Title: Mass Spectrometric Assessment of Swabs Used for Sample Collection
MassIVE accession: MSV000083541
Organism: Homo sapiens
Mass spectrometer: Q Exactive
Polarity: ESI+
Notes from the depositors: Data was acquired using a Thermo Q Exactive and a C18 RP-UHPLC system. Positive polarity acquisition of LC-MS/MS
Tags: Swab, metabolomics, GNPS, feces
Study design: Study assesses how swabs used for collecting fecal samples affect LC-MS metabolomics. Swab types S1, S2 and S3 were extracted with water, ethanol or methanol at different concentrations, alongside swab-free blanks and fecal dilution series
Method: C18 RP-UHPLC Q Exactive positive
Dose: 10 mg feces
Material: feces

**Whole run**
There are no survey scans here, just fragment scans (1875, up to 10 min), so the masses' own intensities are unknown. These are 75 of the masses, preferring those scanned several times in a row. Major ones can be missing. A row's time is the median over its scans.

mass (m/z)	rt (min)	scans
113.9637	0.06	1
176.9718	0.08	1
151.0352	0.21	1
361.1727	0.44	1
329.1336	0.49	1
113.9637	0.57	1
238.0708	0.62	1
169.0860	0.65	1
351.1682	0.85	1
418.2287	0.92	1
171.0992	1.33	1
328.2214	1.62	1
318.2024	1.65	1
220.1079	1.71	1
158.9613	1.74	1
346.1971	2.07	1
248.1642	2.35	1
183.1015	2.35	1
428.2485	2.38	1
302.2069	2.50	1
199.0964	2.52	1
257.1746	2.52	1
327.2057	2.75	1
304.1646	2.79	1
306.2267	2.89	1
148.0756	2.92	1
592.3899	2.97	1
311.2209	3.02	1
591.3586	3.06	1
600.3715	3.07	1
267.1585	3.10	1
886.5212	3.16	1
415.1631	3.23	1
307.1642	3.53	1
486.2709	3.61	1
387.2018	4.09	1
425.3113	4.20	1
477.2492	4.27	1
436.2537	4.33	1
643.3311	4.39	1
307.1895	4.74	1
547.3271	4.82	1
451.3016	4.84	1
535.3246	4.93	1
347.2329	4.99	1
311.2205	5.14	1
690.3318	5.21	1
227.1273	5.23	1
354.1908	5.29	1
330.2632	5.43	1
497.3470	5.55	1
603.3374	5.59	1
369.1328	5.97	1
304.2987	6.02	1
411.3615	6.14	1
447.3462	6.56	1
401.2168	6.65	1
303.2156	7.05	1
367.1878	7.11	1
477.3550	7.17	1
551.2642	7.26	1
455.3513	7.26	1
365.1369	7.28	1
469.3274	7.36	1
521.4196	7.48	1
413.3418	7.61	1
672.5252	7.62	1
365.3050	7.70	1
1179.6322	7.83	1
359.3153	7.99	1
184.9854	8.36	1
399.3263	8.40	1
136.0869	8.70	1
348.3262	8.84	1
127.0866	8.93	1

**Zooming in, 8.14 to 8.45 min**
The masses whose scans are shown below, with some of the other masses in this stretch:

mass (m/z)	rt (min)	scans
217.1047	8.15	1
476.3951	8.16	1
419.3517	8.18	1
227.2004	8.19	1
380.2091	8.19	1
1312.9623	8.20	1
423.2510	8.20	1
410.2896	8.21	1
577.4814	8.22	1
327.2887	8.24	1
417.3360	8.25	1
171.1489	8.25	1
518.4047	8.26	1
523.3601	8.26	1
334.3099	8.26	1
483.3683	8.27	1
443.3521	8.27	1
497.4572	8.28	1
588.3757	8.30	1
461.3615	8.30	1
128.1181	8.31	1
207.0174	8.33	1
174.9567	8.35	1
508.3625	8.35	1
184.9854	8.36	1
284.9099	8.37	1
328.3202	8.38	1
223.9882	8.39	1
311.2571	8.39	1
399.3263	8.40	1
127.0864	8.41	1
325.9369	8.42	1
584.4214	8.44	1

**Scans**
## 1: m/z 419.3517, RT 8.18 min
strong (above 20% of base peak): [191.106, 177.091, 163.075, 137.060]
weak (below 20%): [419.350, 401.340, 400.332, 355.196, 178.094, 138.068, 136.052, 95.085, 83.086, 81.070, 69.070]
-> Composition C27H47O3+; not identified further. Confidence 1.00. Class: Prenol lipids.

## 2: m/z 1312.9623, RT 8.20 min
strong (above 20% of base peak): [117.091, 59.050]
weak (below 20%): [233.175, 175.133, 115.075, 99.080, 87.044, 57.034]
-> Tentative composition C66H138NO23+. Confidence 0.54.
Candidates for C66H134O23 [M+NH4]+, with the chance of each:
  CC(O)COC(C)COC(C)COC(C)COC(C)COC(C)COC(C)COC(C)COC(C)COC(C)COC(C)COC(C)COC(C)COC(C)COC(C)COC(C)COC(C)COC(C)COC(C)COC(C)COC(C)COC(C)CO (18%)
  other (82%)

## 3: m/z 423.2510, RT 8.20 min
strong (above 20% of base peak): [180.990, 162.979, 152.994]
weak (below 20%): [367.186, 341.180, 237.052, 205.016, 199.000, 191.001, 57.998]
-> Peaks explained: 367.186 C16H32O7P+, 237.052 C8H14O6P+, 180.990 C4H6O6P+, 162.979 C4H4O5P+, 152.994 C3H6O5P+. [M+H]+ of C20H39O7P; best candidate, uncertain: dibutyl 2-dibutoxyphosphorylbutanedioate, CCCCOC(=O)CC(C(=O)OCCCC)P(=O)(OCCCC)OCCCC. Confidence 0.61.
Candidates for C20H39O7P [M+H]+, with the chance of each:
  dibutyl 2-dibutoxyphosphorylbutanedioate, CCCCOC(=O)CC(C(=O)OCCCC)P(=O)(OCCCC)OCCCC (61%)
  other (39%)

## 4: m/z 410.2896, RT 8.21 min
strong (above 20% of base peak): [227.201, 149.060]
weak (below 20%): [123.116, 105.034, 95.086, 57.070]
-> [M+NH4]+ of C23H36O5; probably 2-(2-dodecanoyloxyethoxy)ethyl benzoate, CCCCCCCCCCCC(=O)OCCOCCOC(=O)c1ccccc1 or a near isomer. Confidence 0.77. Class: Benzene and substituted derivatives.

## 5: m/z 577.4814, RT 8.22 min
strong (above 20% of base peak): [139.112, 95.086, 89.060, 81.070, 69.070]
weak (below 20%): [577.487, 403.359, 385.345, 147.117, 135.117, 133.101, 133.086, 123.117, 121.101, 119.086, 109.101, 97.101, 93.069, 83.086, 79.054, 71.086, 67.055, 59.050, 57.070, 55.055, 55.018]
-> Assigned ions: 81.070 C6H9+, 69.070 C5H9+. Tentatively the lipid FA 36:3;O4 (C36H66O6, [M+H-H2O]+). Confidence 0.60.

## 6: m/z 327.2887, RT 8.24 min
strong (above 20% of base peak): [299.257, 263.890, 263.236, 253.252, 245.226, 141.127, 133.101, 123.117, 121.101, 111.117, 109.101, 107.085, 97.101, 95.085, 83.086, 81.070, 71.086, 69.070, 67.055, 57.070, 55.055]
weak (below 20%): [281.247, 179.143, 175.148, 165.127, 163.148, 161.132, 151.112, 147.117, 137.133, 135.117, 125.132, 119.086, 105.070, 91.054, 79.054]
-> Assigned product ions: 141.127 C9H17O+, 81.070 C6H9+, 71.086 C5H11+. Composition C20H39O3+; not identified further. Confidence 1.00.

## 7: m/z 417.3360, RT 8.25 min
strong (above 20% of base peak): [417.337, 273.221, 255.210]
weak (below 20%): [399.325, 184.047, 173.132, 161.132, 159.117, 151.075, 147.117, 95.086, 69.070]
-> Assigned product ions: 273.221 C19H29O+, 255.210 C19H27+. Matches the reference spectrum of Tigogenin. Formula C27H44O3, ion [M+H]+, structure CC1CCC2(OC1)OC1CC3C4CCC5CC(O)CCC5(C)C4CCC3(C)C1C2C.

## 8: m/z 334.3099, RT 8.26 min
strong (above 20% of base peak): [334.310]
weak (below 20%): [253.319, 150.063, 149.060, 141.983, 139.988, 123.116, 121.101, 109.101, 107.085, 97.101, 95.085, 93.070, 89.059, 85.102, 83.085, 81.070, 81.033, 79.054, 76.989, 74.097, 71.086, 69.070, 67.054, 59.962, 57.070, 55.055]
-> Composition C22H40NO+; not identified further. Confidence 1.00.

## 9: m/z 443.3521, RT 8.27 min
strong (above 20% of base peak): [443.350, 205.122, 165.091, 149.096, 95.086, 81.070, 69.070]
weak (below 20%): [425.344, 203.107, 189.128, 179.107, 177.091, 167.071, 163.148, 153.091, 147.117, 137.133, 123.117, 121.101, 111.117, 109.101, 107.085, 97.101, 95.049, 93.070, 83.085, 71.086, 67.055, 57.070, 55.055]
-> Composition C29H47O3+; not identified further. Confidence 1.00. Class: Prenol lipids.

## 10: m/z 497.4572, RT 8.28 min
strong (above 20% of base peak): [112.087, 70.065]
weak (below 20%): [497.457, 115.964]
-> Fragments with one fitting formula: 112.087 C5H10N3+, 70.065 C4H8N+. Often a marker: 70.065 (proline immonium); isomers are possible. Ranked ion formulas (unconfirmed): C32H57N4+, score 0.14. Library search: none.

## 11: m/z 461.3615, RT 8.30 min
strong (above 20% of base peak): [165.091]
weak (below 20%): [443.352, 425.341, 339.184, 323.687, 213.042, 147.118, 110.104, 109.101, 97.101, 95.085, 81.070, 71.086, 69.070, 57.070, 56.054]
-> Composition C29H49O4+; not identified further. Confidence 0.99. Class: Prenol lipids.

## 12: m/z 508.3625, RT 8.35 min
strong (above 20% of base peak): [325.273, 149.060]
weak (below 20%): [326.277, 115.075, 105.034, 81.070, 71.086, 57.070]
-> Fragment formulas: 325.273 C20H37O3+, 149.060 C9H9O2+, 115.075 C6H11O2+, 105.034 C7H5O+. Level 4: C29H49NO6 | [M+H]+.

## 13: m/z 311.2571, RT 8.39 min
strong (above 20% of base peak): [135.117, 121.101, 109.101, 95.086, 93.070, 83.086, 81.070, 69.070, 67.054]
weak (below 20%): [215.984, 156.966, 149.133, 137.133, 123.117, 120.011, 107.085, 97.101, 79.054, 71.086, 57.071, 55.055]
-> Assigned product ions: 121.101 C9H13+, 109.101 C8H13+, 95.086 C7H11+, 81.070 C6H9+, 69.070 C5H9+, 67.054 C5H7+. Composition C19H35O3+; not identified further. Confidence 1.00. Class: Fatty Acyls.

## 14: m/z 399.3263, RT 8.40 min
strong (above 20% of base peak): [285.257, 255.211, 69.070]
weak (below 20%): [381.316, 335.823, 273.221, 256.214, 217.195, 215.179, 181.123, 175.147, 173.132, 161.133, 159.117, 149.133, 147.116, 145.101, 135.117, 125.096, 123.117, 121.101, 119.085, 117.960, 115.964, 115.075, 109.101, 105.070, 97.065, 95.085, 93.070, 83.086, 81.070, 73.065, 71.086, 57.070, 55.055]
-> Fragments: 255.211 C19H27+, 69.070 C5H9+. Ion C27H43O2+, likely [M+H]+ of C27H42O2; structure open. Confidence 0.81. Class: Prenol lipids.

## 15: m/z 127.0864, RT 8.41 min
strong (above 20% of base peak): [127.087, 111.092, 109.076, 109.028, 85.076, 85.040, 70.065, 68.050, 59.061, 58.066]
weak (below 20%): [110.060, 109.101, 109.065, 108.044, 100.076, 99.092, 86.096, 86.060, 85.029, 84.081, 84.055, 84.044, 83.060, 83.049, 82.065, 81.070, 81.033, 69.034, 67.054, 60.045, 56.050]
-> Fragment formulas: 109.076 C6H9N2+, 85.076 C4H9N2+, 70.065 C4H8N+, 68.050 C4H6N+, 59.061 C2H7N2+, 58.066 C3H8N+. Composition C6H11N2O+; not identified further. Confidence 1.00.

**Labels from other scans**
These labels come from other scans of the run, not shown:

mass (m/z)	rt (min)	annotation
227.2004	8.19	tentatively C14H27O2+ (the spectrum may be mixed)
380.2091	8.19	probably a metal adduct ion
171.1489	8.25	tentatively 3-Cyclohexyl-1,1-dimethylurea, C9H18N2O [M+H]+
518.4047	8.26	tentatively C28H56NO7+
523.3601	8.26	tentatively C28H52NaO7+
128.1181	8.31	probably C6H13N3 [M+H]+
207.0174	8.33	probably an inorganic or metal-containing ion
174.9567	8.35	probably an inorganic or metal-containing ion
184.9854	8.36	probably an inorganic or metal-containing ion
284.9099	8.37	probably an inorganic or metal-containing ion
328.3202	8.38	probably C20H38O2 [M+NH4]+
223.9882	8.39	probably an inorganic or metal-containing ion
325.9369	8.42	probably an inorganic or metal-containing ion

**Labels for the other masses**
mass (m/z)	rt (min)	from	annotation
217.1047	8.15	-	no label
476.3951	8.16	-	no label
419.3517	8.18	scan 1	C27H47O3+
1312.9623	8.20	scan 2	tentatively C66H138NO23+
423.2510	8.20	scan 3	tentatively dibutyl 2-dibutoxyphosphorylbutanedioate, C20H39O7P [M+H]+, usually a lab contaminant
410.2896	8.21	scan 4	likely 2-(2-dodecanoyloxyethoxy)ethyl benzoate or an isomer, C23H36O5 [M+NH4]+, usually a lab contaminant
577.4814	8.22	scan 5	tentatively FA 36:3;O4, C36H66O6 [M+H-H2O]+
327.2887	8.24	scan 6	C20H39O3+
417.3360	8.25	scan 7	putatively Tigogenin, C27H44O3 [M+H]+
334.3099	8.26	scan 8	C22H40NO+
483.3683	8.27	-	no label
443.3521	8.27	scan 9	C29H47O3+
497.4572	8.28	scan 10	no label
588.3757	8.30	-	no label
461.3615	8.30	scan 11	C29H49O4+
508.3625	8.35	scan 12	probably C29H49NO6 [M+H]+
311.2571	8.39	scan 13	C19H35O3+
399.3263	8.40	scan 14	probably C27H42O2 [M+H]+
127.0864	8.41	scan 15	C6H11N2O+
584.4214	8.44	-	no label